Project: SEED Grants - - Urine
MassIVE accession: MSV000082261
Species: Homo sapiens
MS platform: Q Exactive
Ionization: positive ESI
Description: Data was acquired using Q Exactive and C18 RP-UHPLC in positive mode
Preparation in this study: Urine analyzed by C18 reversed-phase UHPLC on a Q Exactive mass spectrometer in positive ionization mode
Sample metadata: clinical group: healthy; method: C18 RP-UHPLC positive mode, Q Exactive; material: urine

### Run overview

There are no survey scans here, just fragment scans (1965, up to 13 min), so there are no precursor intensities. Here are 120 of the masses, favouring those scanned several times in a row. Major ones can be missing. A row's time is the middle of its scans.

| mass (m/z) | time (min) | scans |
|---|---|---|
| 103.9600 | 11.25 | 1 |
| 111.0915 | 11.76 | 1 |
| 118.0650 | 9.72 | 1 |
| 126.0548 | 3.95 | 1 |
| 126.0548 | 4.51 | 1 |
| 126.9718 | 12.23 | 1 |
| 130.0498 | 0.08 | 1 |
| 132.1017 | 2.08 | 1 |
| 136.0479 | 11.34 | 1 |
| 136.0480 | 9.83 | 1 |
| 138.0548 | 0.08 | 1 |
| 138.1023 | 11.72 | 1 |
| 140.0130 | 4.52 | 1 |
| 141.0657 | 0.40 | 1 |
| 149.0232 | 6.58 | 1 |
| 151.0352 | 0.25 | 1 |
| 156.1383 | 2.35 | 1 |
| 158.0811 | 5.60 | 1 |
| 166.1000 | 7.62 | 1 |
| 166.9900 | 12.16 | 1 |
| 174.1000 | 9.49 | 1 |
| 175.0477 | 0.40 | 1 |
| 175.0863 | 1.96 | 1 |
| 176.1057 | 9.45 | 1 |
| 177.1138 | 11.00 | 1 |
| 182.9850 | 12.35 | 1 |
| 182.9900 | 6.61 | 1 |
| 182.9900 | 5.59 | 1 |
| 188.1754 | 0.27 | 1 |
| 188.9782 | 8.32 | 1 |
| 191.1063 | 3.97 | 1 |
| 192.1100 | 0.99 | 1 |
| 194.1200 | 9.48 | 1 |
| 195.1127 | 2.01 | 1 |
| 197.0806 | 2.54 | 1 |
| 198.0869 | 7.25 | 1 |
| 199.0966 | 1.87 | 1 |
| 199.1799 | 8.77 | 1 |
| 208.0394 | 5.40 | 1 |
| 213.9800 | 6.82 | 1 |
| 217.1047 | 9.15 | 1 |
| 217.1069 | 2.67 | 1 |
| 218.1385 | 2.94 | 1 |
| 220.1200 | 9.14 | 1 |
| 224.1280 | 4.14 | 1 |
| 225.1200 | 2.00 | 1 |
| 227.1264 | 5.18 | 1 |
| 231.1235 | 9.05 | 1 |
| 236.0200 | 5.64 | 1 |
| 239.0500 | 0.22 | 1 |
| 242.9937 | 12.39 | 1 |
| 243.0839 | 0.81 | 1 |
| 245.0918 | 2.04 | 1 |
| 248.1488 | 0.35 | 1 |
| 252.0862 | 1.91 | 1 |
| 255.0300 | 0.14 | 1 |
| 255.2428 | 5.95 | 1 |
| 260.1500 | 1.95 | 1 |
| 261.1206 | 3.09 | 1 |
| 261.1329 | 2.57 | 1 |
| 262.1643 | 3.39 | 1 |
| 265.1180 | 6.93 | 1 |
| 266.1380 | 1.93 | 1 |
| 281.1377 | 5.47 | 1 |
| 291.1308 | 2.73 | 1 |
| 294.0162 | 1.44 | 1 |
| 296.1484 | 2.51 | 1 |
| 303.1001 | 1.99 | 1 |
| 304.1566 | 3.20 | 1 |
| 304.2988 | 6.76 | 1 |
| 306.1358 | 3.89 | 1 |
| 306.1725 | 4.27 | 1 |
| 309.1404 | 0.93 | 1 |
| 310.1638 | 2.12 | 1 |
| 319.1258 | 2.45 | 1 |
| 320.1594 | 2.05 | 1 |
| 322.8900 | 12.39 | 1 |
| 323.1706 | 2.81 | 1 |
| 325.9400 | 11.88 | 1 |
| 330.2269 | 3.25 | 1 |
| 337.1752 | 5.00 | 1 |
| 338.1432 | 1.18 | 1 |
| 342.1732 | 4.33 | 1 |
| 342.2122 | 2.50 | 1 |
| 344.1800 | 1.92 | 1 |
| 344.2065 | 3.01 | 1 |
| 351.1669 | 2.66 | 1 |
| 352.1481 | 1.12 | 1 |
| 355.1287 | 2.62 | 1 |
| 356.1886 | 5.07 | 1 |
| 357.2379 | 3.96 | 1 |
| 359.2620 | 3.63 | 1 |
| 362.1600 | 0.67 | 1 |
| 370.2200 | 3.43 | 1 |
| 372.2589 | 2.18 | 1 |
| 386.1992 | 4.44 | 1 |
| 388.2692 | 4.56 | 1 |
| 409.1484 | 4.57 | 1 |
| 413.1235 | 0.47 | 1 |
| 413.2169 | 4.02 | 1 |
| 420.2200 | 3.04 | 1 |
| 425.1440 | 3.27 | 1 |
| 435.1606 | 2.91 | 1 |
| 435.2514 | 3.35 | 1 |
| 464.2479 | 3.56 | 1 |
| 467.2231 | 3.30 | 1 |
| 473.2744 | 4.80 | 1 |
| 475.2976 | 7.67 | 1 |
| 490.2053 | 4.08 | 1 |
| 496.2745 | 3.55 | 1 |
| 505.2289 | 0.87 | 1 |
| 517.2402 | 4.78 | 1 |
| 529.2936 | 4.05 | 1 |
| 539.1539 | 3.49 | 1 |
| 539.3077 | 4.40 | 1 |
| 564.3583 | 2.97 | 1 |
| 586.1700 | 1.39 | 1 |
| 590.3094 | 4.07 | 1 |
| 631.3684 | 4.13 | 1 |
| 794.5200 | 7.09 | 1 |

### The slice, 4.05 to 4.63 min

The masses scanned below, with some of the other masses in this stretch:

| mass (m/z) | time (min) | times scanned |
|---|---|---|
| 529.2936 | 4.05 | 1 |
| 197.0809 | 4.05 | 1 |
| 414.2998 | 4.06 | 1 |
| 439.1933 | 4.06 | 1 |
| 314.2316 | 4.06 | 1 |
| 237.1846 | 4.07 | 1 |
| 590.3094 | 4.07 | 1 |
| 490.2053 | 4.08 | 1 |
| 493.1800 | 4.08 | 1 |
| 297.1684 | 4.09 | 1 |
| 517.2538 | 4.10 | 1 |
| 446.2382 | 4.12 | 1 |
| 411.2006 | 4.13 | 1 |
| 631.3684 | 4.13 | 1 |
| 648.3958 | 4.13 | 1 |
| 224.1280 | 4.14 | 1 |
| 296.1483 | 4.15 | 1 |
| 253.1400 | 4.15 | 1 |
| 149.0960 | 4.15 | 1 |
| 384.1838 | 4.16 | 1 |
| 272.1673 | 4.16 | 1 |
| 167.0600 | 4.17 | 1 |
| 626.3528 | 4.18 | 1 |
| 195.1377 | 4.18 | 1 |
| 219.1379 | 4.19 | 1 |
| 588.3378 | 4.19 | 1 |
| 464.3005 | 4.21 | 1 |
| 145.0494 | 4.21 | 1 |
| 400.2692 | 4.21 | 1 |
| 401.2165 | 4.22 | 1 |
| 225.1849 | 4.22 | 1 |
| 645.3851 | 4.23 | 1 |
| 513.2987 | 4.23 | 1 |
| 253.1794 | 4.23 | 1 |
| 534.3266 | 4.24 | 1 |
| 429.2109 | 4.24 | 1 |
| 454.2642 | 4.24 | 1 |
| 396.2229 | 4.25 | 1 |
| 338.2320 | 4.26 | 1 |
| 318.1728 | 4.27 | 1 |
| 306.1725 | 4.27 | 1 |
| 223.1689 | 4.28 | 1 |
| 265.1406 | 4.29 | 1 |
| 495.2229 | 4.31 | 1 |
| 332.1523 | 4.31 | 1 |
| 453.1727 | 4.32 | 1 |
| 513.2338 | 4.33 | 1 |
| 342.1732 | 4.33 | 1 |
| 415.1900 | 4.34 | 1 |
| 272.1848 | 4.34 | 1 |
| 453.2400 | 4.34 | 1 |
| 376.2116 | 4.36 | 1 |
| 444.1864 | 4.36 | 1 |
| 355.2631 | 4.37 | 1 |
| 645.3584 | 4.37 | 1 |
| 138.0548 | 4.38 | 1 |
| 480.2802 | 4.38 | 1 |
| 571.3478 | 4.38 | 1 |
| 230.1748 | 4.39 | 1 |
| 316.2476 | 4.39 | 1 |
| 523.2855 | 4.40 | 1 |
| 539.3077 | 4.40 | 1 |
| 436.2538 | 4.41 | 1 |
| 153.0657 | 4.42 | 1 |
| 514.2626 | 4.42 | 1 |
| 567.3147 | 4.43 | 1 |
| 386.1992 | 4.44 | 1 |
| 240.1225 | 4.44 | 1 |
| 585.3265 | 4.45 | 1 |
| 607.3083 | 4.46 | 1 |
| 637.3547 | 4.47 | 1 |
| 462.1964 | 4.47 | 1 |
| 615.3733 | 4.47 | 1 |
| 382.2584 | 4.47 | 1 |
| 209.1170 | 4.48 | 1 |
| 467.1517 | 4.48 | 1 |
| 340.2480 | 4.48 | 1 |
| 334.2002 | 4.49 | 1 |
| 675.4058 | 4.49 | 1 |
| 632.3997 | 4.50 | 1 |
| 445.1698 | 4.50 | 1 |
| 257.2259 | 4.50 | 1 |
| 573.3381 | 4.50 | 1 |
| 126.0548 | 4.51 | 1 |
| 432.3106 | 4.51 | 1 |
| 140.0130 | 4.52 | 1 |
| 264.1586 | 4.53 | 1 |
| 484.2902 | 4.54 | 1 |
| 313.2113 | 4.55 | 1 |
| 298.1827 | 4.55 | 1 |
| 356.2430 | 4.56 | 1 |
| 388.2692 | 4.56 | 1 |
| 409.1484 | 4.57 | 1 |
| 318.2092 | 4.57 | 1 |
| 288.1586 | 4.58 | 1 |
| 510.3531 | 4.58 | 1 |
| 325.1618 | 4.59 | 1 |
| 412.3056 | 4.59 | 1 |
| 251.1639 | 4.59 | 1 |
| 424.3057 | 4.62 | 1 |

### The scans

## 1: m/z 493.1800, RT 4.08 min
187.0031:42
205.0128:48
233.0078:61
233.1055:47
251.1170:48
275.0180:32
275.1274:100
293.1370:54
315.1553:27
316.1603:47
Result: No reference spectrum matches. Tentative formulas, best first: C23H29N2O10+ 0.13.

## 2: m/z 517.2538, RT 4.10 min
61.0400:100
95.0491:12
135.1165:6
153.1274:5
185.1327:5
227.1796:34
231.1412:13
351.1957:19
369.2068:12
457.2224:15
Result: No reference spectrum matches. No confident formula. Fragments with one fitting formula: 135.1165 C10H15+, 95.0491 C6H7O+.

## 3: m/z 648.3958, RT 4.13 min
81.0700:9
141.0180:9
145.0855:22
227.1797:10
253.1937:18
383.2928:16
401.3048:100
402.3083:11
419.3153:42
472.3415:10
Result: Tentative composition C32H58NO12+. Another ion of the same compound would help confirm this.

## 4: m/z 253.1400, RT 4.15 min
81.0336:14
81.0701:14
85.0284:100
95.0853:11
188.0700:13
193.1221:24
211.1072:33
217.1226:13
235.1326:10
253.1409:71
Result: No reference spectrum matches. No confident formula. Fragments with one fitting formula: 95.0853 C7H11+, 85.0284 C4H5O2+, 81.0701 C6H9+.

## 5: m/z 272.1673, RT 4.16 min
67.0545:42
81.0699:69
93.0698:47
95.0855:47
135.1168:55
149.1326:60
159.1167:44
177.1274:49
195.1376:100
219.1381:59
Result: Composition C14H26NO2S+; not identified further. A better scan would help confirm this. (p = 0.91).
Peak assignments:
  67.0545 C5H7+
  81.0699 C6H9+
  93.0698 C7H9+
  95.0855 C7H11+
  135.1168 C10H15+
  149.1326 C11H17+
  159.1167 C12H15+
  177.1274 C12H17O+
  195.1376 C12H19O2+ loss of C2H7NS

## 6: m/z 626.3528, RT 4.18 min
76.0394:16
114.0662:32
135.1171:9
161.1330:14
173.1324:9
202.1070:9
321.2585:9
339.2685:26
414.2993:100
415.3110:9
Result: C32H52NO11+; most likely C32H51NO11 as [M+H]+. No structure assigned. (p = 0.84). Likely class: Steroids and steroid derivatives.
Candidates for C32H51NO11 [M+H]+, with the chance of each:
  Glycochenodeoxycholic acid 3-glucuronide, CC(CCC(=O)NCC(=O)O)C1CCC2C3C(O)CC4CC(OC5OC(C(=O)O)C(O)C(O)C5O)CCC4(C)C3CCC12C: 0.16
  CC(CCC(=O)NCC(=O)O)C1CCC2C3CCC4CC(OC5OC(C(=O)O)C(O)C(O)C5O)CCC4(C)C3CC(O)C12C (in silico): 0.05
  not listed: 0.79
Peak assignments:
  76.0394 C2H6NO2+
  135.1171 C10H15+
  161.1330 C12H17+
  173.1324 C13H17+
  202.1070 C9H16NO4+
  321.2585 C24H33+
  339.2685 C24H35O+
  414.2993 C26H40NO3+

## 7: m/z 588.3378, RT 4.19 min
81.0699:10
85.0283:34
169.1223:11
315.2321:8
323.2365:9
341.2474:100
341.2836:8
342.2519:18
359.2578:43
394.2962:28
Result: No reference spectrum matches. No confident formula. Fragments with one fitting formula: 169.1223 C10H17O2+, 85.0283 C4H5O2+, 81.0699 C6H9+.

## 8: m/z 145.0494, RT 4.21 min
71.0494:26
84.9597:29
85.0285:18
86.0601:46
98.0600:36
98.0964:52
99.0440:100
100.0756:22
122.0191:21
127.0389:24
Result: Composition C6H9O4+; not identified further.

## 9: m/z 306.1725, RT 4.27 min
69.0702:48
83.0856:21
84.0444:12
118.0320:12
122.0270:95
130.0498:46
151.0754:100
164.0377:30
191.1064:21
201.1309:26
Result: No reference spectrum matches. Tentative formulas, best first: C14H28NO4S+ 0.74. If right, neutral C14H27NO4S, [M+H]+. Assuming C14H28NO4S+: assigned product ions: 201.1309 C11H21OS+, 191.1064 C12H15O2+, 164.0377 C5H10NO3S+, 151.0754 C9H11O2+, 130.0498 C5H8NO3+, 122.0270 C3H8NO2S+, 118.0320 C4H8NOS+, 84.0444 C4H6NO+, 83.0856 C6H11+, 69.0702 C5H9+.

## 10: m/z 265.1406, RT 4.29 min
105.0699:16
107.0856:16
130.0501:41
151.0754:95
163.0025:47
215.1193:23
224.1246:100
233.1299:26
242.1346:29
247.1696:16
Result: Tentative composition C13H22NaO4+. Another ion of the same compound would help confirm this. Much of the strong signal is not assigned to this ion.

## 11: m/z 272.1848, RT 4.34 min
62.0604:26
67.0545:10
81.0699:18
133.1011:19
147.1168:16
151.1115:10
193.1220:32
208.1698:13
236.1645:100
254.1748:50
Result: Tentatively the lipid NAE 12:2;O2 (C14H25NO4, [M+H]+). (p = 0.52).
Peak assignments:
  62.0604 C2H8NO+
  67.0545 C5H7+
  81.0699 C6H9+
  133.1011 C10H13+
  147.1168 C11H15+
  151.1115 C10H15O+
  193.1220 C12H17O2+
  208.1698 C13H22NO+ loss of CH2O2 + H2O
  236.1645 C14H22NO2+ loss of 2 H2O
  254.1748 C14H24NO3+ loss of H2O

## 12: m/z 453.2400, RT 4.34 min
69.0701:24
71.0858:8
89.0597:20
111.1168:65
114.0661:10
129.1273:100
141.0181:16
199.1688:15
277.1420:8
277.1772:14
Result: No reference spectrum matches. No confident formula. Fragments with one fitting formula: 129.1273 C8H17O+, 114.0661 C4H8N3O+, 111.1168 C8H15+, 89.0597 C4H9O2+, 71.0858 C5H11+, 69.0701 C5H9+. Possible markers: 89.0597 (polyethylene glycol unit).

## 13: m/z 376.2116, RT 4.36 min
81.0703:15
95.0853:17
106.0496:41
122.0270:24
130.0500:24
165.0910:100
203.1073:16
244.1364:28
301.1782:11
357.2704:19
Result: Tentative composition C21H30NO5+. (p = 0.58).
Peak assignments:
  81.0703 C6H9+
  95.0853 C7H11+
  106.0496 C3H8NO3+
  130.0500 C5H8NO3+
  165.0910 C10H13O2+
  203.1073 C13H15O2+

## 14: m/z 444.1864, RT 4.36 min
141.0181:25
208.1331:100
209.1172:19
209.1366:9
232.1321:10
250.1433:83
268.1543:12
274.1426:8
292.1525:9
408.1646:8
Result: C20H30NO10+; most likely C20H29NO10 as [M+H]+. No structure assigned. (p = 0.80).
Peak assignments:
  141.0181 C6H5O4+
  208.1331 C12H18NO2+
  209.1172 C12H17O3+
  232.1321 C14H18NO2+
  250.1433 C14H20NO3+
  268.1543 C14H22NO4+
  274.1426 C16H20NO3+
  408.1646 C20H26NO8+ loss of 2 H2O

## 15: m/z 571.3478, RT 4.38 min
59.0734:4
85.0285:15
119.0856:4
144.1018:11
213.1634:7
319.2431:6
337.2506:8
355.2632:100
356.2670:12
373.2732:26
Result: C30H51O10+; most likely C30H50O10 as [M+H]+. No structure assigned. Much of the strong signal is not assigned to this ion.

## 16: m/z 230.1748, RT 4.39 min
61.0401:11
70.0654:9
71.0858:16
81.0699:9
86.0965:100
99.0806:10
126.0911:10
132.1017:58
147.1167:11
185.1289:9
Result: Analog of Leu-C9:0 (CCCCCCCCC(=O)NC(CC(C)C)C(=O)O); mass difference -42.0470, -C3H6. (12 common, 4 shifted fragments) Likely C12H23NO3, observed as [M+H]+. Treat the relationship as a lead only.
Peak assignments:
  81.0699 C6H9+
  86.0965 C5H12N+
  99.0806 C6H11O+
  132.1017 C6H14NO2+ loss of C6H10O

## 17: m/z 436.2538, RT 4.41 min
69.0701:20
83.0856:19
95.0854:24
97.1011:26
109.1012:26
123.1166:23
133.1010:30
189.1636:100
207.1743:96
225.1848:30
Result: C20H38NO9+; most likely C20H34O9 as [M+NH4]+. No structure assigned. (p = 0.95).
Peak assignments:
  69.0701 C5H9+
  83.0856 C6H11+
  95.0854 C7H11+
  97.1011 C7H13+
  109.1012 C8H13+
  123.1166 C9H15+
  133.1010 C10H13+
  189.1636 C14H21+
  207.1743 C14H23O+
  225.1848 C14H25O2+

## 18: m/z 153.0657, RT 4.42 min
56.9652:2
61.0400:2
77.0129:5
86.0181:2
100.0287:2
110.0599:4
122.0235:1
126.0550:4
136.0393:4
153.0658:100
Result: Composition C7H9N2O2+; not identified further. (p = 1.00).
Peak assignments:
  77.0129 C4HN2+ loss of C3H8O2
  110.0599 C6H8NO+ loss of HNCO
  122.0235 C6H4NO2+ loss of CH5N
  126.0550 C6H8NO2+ loss of HCN
  136.0393 C7H6NO2+ loss of NH3
  153.0658 C7H9N2O2+ precursor

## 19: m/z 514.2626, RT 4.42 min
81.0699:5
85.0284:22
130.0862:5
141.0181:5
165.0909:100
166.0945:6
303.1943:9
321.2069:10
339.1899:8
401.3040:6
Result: C25H40NO10+; most likely C25H36O10 as [M+NH4]+. No structure assigned. (p = 0.99). Likely class: Organooxygen compounds.
Candidates for C25H36O10 [M+NH4]+, with the chance of each:
  alpha-CMBHC glucuronide, Cc1c(C)c2c(c(C)c1OC1OC(C(=O)O)C(O)C(O)C1O)CCC(C)(CCCC(C)C(=O)O)O2: 0.32
  Cc1c(C)c2c(c(C)c1O)CCC(C)(CCCC(C)C(=O)OC1OC(C(=O)O)C(O)C(O)C1O)O2 (in silico): 0.04
  not listed: 0.64
Peak assignments:
  81.0699 C6H9+
  85.0284 C4H5O2+
  141.0181 C6H5O4+
  165.0909 C10H13O2+
  303.1943 C19H27O3+
  321.2069 C19H29O4+

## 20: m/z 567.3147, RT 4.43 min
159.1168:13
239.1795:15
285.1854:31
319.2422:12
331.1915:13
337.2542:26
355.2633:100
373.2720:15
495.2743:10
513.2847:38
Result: Composition C30H47O10+; not identified further. (p = 0.96). Likely class: Steroids and steroid derivatives.
Candidates, with the chance of each:
  choloyl-24-O-(beta-glucuronate), CC(CCC(=O)OC1OC(C(=O)O)C(O)C(O)C1O)C1CCC2C3C(O)CC4CC(O)CCC4(C)C3CC(O)C12C as [M+H-H2O]+: 0.12
  hyocholoyl-24-O-(beta-glucuronate), CC(CCC(=O)OC1OC(C(=O)O)C(O)C(O)C1O)C1CCC2C3C(O)C(O)C4CC(O)CCC4(C)C3CCC12C as [M+H-H2O]+: 0.08
  CC(CCC(=O)O)C1CCC2C3C(=O)CC4CC(OC(=O)C(O)C(O)C(O)C(O)C=O)CCC4(C)C3CCC12C as [M+H]+ (in silico): 0.04
  not listed: 0.76
Peak assignments:
  159.1168 C12H15+
  239.1795 C18H23+
  285.1854 C19H25O2+
  331.1915 C20H27O4+
  355.2633 C24H35O2+
  373.2720 C24H37O3+
  495.2743 C30H39O6+
  513.2847 C30H41O7+ loss of 3 H2O

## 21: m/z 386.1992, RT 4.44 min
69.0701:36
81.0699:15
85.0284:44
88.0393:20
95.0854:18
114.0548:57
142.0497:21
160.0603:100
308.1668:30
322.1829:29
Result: Tentative composition C19H32NO5S+. (p = 0.81).
Peak assignments:
  69.0701 C5H9+
  81.0699 C6H9+
  85.0284 C4H5O2+
  88.0393 C3H6NO2+
  95.0854 C7H11+
  114.0548 C5H8NO2+
  142.0497 C6H8NO3+
  160.0603 C6H10NO4+
  308.1668 C17H26NO2S+ loss of C2H6O3
  322.1829 C18H28NO2S+ loss of CH2O2 + H2O

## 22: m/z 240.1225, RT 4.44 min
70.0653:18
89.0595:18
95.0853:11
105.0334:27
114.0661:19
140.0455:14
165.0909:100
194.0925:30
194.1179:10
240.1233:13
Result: C12H18NO4+; most likely C12H17NO4 as [M+H]+. No structure assigned. (p = 0.93). Likely class: Carboxylic acids and derivatives.
Peak assignments:
  70.0653 C4H8N+
  89.0595 C4H9O2+
  95.0853 C7H11+
  105.0334 C7H5O+
  165.0909 C10H13O2+ loss of C2H5NO2
  194.1179 C11H16NO2+ loss of CH2O2
  240.1233 C12H18NO4+ precursor

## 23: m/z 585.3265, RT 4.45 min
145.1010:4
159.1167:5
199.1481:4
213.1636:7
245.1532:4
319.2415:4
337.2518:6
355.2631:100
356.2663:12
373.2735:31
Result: C30H49O11+; most likely C30H48O11 as [M+H]+. No structure assigned. (p = 0.72). Likely class: Steroids and steroid derivatives.
Candidates for C30H48O11 [M+H]+, with the chance of each:
  hyocholate 6-O-(beta-glucuronate), CC(CCC(=O)O)C1CCC2C3C(O)C(OC4OC(C(=O)O)C(O)C(O)C4O)C4CC(O)CCC4(C)C3CCC12C: 0.08
  CC(CCC(=O)O)C1CCC2C3C(OC4OC(C(=O)O)C(O)C(O)C4O)C(O)C4CC(O)CCC4(C)C3CCC12C: 0.06
  not listed: 0.86
Peak assignments:
  159.1167 C12H15+
  213.1636 C16H21+
  245.1532 C16H21O2+
  319.2415 C24H31+
  355.2631 C24H35O2+
  373.2735 C24H37O3+

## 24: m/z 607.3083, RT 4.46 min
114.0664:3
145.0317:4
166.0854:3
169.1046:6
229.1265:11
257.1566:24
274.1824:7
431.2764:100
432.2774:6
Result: Comes out with scan 23, and together they fit one molecule, C30H48O11, as [M+H]+ there and [M+Na]+ here. Likely Cholic acid glucuronide, CC(CCC(=O)O)C1CCC2C3C(O)CC4CC(OC5OC(C(=O)O)C(O)C(O)C5O)CCC4(C)C3CC(O)C12C or a close isomer (C30H48O11, [M+Na]+). (p = 0.75). Likely class: Steroids and steroid derivatives. A better scan would help confirm this.
Peak assignments:
  431.2764 C24H40NaO5+

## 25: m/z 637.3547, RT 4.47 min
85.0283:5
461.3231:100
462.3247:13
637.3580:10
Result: Tentative composition C32H54NaO11+. (p = 0.70). Likely class: Steroids and steroid derivatives.
Peak assignments:
  85.0283 C4H5O2+
  461.3231 C26H46NaO5+
  637.3580 C32H54NaO11+ precursor

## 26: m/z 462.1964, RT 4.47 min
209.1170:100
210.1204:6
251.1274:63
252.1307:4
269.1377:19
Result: C20H32NO11+; most likely C20H28O11 as [M+NH4]+. No structure assigned. (p = 0.99).
Peak assignments:
  209.1170 C12H17O3+
  251.1274 C14H19O4+
  269.1377 C14H21O5+

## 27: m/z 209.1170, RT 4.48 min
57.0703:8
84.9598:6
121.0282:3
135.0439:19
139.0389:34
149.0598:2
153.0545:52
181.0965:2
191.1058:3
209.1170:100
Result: Composition C12H17O3+; not identified further. (p = 1.00).
Peak assignments:
  57.0703 C4H9+
  121.0282 C7H5O2+ loss of C5H12O
  135.0439 C8H7O2+ loss of C4H10O
  139.0389 C7H7O3+ loss of C5H10
  153.0545 C8H9O3+ loss of C4H8
  191.1058 C12H15O2+ loss of H2O
  209.1170 C12H17O3+ precursor

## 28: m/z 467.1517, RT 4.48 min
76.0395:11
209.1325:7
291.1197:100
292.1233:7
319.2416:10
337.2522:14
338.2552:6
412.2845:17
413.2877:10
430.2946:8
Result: Elutes with scan 26, and the two masses fit one molecule, C20H28O11, as [M+NH4]+ there and [M+Na]+ here. The ion is then C20H28NaO11+.
Candidates for C20H28O11 [M+Na]+, with the chance of each:
  CC12CCC(C(=O)OC3OC(C(=O)O)C(O)C(O)C3O)C(CCC(=O)O)C1CCC2=O: 0.24
  not listed: 0.76
Peak assignments:
  209.1325 C16H17+
  291.1197 C14H20NaO5+

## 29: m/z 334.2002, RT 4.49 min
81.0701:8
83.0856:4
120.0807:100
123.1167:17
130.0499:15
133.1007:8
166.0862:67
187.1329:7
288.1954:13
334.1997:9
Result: C19H28NO4+; most likely C19H27NO4 as [M+H]+. No structure assigned. (p = 0.98). Likely class: Carboxylic acids and derivatives.
Candidates for C19H27NO4 [M+H]+, with the chance of each:
  CC(=O)CCCCCCCC(=O)NC(Cc1ccccc1)C(=O)O (in silico): 0.19
  not listed: 0.81
Peak assignments:
  81.0701 C6H9+
  83.0856 C6H11+
  120.0807 C8H10N+
  123.1167 C9H15+
  130.0499 C5H8NO3+
  133.1007 C10H13+
  166.0862 C9H12NO2+
  187.1329 C10H19O3+
  288.1954 C18H26NO2+ loss of CH2O2
  334.1997 C19H28NO4+ precursor

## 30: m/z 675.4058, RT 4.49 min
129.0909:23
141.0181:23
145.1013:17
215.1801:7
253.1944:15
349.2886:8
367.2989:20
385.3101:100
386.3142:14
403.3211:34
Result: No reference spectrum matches. Tentative formulas, best first: C33H59N2O12+ 0.17. Fragments with one fitting formula: 145.1013 C11H13+, 129.0909 C7H13O2+.

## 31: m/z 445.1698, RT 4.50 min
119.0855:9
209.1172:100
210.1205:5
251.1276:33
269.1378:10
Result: Appears at about the same time as scan 26, and the two masses fit one molecule, C20H28O11, as [M+NH4]+ there and [M+H]+ here. That would make the ion C20H29O11+.
Candidates for C20H28O11 [M+H]+, with the chance of each:
  CCCCCc1oc(CCC(=O)OC2OC(C(=O)O)C(O)C(O)C2O)c(C(=O)O)c1C (in silico): 0.11
  not listed: 0.89
Peak assignments:
  119.0855 C9H11+
  209.1172 C12H17O3+
  251.1276 C14H19O4+
  269.1378 C14H21O5+

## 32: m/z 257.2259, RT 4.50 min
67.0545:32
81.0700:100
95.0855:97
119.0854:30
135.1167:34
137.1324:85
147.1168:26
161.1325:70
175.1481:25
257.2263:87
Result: Composition C19H29+; not identified further. (p = 0.96).
Peak assignments:
  67.0545 C5H7+
  81.0700 C6H9+
  95.0855 C7H11+
  119.0854 C9H11+
  135.1167 C10H15+
  137.1324 C10H17+
  147.1168 C11H15+
  161.1325 C12H17+ loss of C7H12
  175.1481 C13H19+ loss of C6H10
  257.2263 C19H29+ precursor

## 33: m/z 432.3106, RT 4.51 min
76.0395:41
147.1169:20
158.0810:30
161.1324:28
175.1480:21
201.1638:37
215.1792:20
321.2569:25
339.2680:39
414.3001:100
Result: Neutral formula C26H43NO5 ([M+H-H2O]+); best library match Glycoursodeoxycholic acid, SMILES C1CC2C(C(O)CC3CC(O)CCC32C)C2CCC(C(C)CCC(=O)NCC(=O)O)C12C. (Steroids and steroid derivatives).
Peak assignments:
  76.0395 C2H6NO2+
  147.1169 C11H15+
  158.0810 C7H12NO3+ (*C(C)CCC(=O)NCC(=O)O)
  161.1324 C12H17+
  175.1480 C13H19+
  201.1638 C15H21+
  215.1792 C16H23+
  321.2569 C24H33+
  339.2680 C24H35O+ loss of C2H7NO3
  414.3001 C26H40NO3+ loss of H2O

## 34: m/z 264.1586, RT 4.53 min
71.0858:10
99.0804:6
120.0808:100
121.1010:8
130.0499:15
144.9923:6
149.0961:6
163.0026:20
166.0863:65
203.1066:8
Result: Tentative: Phe-C6:0 (C15H21NO3, [M+H]+), CCCCCC(=O)NC(Cc1ccccc1)C(=O)O, or a close isomer.
Peak assignments:
  71.0858 C5H11+
  99.0804 C6H11O+
  120.0808 C8H10N+
  121.1010 C9H13+
  130.0499 C5H8NO3+
  166.0863 C9H12NO2+ loss of C6H10O

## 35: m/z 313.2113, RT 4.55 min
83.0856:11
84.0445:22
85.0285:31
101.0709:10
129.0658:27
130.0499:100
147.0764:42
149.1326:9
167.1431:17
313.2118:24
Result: Composition C16H29N2O4+; not identified further. (p = 1.00). Likely class: Carboxylic acids and derivatives.
Peak assignments:
  83.0856 C6H11+
  84.0445 C4H6NO+
  85.0285 C4H5O2+
  101.0709 C4H9N2O+
  129.0658 C5H9N2O2+
  130.0499 C5H8NO3+
  147.0764 C5H11N2O3+
  149.1326 C11H17+
  167.1431 C11H19O+
  313.2118 C16H29N2O4+ precursor

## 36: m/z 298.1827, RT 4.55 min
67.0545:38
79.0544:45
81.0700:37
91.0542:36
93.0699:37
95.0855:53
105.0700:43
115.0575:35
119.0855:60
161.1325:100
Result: Precursor ion composition C16H28NO2S+; no structure assigned.
Peak assignments:
  67.0545 C5H7+
  79.0544 C6H7+
  81.0700 C6H9+
  91.0542 C7H7+
  93.0699 C7H9+
  95.0855 C7H11+
  105.0700 C8H9+
  115.0575 C6H11S+
  119.0855 C9H11+
  161.1325 C12H17+

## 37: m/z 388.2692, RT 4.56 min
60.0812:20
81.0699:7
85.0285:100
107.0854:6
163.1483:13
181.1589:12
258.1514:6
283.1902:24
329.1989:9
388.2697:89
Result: Fragments are those of a acylcarnitine. Mass fits CAR 13:1;O2, C20H37NO6, as [M+H]+.
Peak assignments:
  60.0812 C3H10N+
  81.0699 C6H9+
  85.0285 C4H5O2+
  107.0854 C8H11+
  163.1483 C12H19+
  181.1589 C12H21O+
  283.1902 C16H27O4+
  388.2697 C20H38NO6+ precursor

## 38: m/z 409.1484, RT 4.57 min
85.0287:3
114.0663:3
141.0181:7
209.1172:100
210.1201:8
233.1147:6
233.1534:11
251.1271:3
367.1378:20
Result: Tentative composition C20H25O9+. Another ion of the same compound would help confirm this. (p = 0.69).
Peak assignments:
  141.0181 C6H5O4+
  209.1172 C12H17O3+
  233.1534 C15H21O2+
  367.1378 C18H23O8+ loss of C2H2O

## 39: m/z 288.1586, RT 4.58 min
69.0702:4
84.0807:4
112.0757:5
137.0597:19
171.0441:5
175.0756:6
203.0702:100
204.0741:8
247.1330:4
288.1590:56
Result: Composition C17H22NO3+; not identified further. (p = 1.00). Likely class: Phenols.
Peak assignments:
  69.0702 C5H9+
  112.0757 C6H10NO+
  137.0597 C8H9O2+
  171.0441 C11H7O2+
  175.0756 C11H11O2+
  203.0702 C12H11O3+ loss of C5H11N
  247.1330 C15H19O3+ loss of C2H3N
  288.1590 C17H22NO3+ precursor

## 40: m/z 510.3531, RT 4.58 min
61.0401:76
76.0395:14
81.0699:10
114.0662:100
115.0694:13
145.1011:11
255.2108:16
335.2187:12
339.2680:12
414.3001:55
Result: Tentative composition C27H48N3O6+. Another ion of the same compound would help confirm this. (p = 0.79).
Peak assignments:
  76.0395 C2H6NO2+
  81.0699 C6H9+
  114.0662 C4H8N3O+
  145.1011 C11H13+
  255.2108 C19H27+
  335.2187 C15H31N2O6+
  339.2680 C24H35O+
  414.3001 C26H40NO3+

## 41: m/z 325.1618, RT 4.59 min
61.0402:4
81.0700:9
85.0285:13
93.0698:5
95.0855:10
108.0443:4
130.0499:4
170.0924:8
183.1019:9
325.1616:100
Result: Composition C15H26NaO6+; not identified further. Another ion of the same compound would help confirm this. (p = 0.91).
Peak assignments:
  81.0700 C6H9+
  85.0285 C4H5O2+
  93.0698 C7H9+
  95.0855 C7H11+
  183.1019 C10H15O3+
  325.1616 C15H26NaO6+ precursor

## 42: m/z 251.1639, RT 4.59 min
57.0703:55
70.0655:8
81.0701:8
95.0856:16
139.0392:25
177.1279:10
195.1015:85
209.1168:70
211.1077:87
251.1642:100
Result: Tentative composition C15H23O3+. Possibly formed in the source. (p = 0.51).
Peak assignments:
  57.0703 C4H9+
  81.0701 C6H9+
  95.0856 C7H11+
  139.0392 C7H7O3+
  177.1279 C12H17O+ loss of C3H6O2
  195.1015 C11H15O3+ loss of C4H8
  209.1168 C12H17O3+ loss of C3H6
  251.1642 C15H23O3+ precursor

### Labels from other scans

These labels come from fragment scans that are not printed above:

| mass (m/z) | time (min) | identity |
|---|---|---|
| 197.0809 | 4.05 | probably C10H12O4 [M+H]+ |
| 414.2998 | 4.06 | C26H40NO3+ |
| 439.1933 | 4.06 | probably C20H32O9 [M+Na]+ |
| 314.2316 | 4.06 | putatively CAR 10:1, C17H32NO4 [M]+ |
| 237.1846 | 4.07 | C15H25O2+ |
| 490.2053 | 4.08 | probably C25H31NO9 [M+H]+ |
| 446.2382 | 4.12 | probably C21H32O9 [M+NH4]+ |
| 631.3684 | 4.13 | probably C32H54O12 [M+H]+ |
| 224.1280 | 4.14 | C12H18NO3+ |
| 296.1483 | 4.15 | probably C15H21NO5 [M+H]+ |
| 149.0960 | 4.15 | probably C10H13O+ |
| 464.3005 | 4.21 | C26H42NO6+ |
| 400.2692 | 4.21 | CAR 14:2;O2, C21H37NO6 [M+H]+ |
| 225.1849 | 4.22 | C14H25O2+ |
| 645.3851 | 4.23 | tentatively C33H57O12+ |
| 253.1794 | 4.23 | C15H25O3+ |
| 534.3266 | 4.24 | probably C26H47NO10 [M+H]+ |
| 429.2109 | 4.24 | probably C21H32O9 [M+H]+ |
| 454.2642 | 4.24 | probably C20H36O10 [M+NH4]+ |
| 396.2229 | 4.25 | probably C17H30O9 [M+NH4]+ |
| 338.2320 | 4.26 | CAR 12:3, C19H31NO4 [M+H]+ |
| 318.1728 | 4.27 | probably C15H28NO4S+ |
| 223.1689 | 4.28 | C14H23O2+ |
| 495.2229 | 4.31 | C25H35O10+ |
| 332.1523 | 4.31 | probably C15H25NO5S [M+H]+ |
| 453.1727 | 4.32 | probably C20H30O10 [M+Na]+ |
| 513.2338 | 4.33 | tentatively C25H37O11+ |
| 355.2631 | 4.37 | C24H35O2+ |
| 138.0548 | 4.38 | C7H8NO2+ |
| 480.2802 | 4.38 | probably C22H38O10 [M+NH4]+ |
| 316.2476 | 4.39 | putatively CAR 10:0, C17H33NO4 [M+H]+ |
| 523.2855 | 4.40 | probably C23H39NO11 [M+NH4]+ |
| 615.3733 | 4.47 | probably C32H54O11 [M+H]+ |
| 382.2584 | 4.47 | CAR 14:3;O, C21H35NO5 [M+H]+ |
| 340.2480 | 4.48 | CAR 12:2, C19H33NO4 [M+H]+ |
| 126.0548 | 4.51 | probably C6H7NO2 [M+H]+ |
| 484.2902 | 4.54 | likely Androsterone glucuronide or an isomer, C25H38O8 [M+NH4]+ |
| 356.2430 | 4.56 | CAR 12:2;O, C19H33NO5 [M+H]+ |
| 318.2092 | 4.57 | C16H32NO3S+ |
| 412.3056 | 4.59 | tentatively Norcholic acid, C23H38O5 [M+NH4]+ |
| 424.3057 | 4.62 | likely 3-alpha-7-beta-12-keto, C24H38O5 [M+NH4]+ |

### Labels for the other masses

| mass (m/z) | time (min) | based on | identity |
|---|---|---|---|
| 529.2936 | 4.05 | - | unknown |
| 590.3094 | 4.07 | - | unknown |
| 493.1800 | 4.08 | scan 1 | unknown |
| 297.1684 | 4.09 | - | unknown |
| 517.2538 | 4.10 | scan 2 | unknown |
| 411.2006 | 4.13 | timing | probably [M+H-H2O]+ of the molecule that gives 446.2382 (C21H32O9) |
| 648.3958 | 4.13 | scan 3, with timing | probably [M+NH4]+ of the molecule that gives 631.3684 (C32H54O12) |
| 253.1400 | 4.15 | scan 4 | unknown |
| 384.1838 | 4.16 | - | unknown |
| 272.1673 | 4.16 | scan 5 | probably C14H26NO2S+ |
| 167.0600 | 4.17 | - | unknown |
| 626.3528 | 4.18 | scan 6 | probably C32H51NO11 [M+H]+ |
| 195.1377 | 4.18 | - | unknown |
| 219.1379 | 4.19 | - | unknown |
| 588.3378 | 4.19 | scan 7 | unknown |
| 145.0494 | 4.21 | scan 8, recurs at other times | probably C6H9O4+ (perhaps background, or a peak's tail) |
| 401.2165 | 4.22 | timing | probably [M+H-2H2O]+ of the molecule that gives 454.2642 (C20H36O10) |
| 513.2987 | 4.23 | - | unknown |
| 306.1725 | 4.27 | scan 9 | unknown |
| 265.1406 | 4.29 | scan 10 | tentatively C13H22NaO4+ (the spectrum may be mixed) |
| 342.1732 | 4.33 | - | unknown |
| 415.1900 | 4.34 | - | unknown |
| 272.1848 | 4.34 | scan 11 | tentatively NAE 12:2;O2, C14H25NO4 [M+H]+ |
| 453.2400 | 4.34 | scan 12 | unknown |
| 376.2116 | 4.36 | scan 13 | tentatively C21H30NO5+ |
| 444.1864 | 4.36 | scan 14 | probably C20H29NO10 [M+H]+ |
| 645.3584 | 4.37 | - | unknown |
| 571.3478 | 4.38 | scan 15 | probably C30H50O10 [M+H]+ (the spectrum may be mixed) |
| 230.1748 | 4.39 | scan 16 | probably C12H23NO3 [M+H]+ |
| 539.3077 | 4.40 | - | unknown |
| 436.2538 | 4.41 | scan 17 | probably C20H34O9 [M+NH4]+ |
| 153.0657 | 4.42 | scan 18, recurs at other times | C7H9N2O2+ (perhaps background, or a peak's tail) |
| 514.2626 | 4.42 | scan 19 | probably C25H36O10 [M+NH4]+ |
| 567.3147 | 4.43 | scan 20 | C30H47O10+ |
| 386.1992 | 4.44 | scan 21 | tentatively C19H32NO5S+ |
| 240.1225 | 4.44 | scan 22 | probably C12H17NO4 [M+H]+ |
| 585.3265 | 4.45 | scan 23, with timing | probably [M+H]+ of the molecule that gives 607.3083 (likely Cholic acid glucuronide or an isomer) |
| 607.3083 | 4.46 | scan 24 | likely Cholic acid glucuronide or an isomer, C30H48O11 [M+Na]+ |
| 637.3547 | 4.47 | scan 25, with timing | probably [M+Na]+ of the molecule that gives 615.3733 (C32H54O11) |
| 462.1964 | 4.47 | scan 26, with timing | probably [M+NH4]+ of the molecule that gives 445.1698 (C20H28O11) |
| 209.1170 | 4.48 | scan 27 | C12H17O3+ |
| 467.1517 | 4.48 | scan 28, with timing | probably [M+Na]+ of the molecule that gives 445.1698 (C20H28O11) |
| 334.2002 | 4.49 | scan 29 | probably C19H27NO4 [M+H]+ |
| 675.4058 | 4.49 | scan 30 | unknown |
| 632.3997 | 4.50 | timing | probably [M+NH4]+ of the molecule that gives 615.3733 (C32H54O11) |
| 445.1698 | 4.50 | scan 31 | probably C20H28O11 [M+H]+ |
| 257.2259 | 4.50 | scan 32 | C19H29+ |
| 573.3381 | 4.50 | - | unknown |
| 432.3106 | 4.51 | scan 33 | putatively Glycoursodeoxycholic acid, C26H43NO5 [M+H-H2O]+ |
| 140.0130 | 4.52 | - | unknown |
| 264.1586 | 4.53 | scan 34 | tentatively Phe-C6:0 or an isomer, C15H21NO3 [M+H]+ |
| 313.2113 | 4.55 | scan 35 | C16H29N2O4+ |
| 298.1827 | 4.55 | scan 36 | C16H28NO2S+ |
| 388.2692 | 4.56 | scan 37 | CAR 13:1;O2, C20H37NO6 [M+H]+ |
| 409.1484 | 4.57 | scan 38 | tentatively C20H25O9+ |
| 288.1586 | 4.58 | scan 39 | C17H22NO3+ |
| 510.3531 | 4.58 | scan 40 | tentatively C27H48N3O6+ |
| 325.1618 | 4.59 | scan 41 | probably C15H26NaO6+ |
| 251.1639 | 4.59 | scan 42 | tentatively C15H23O3+ |

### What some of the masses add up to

- At 4.12 min, 2 masses probably come from one molecule, C21H32O9: 446.2382 [M+NH4]+ and 411.2006 [M+H-H2O]+.
- At 4.13 min, 2 masses probably come from one molecule, C32H54O12: 631.3684 [M+H]+ and 648.3958 [M+NH4]+.
- At 4.24 min, 2 masses probably come from one molecule, C20H36O10: 454.2642 [M+NH4]+ and 401.2165 [M+H-2H2O]+.
- At 4.46 min, 2 masses probably come from one molecule, likely Cholic acid glucuronide or an isomer (C30H48O11): 607.3083 [M+Na]+ and 585.3265 [M+H]+.
- At 4.47 min, 3 masses probably come from one molecule, C32H54O11: 615.3733 [M+H]+, 637.3547 [M+Na]+ and 632.3997 [M+NH4]+.
- At 4.50 min, 3 masses probably come from one molecule, C20H28O11: 445.1698 [M+H]+, 467.1517 [M+Na]+ and 462.1964 [M+NH4]+.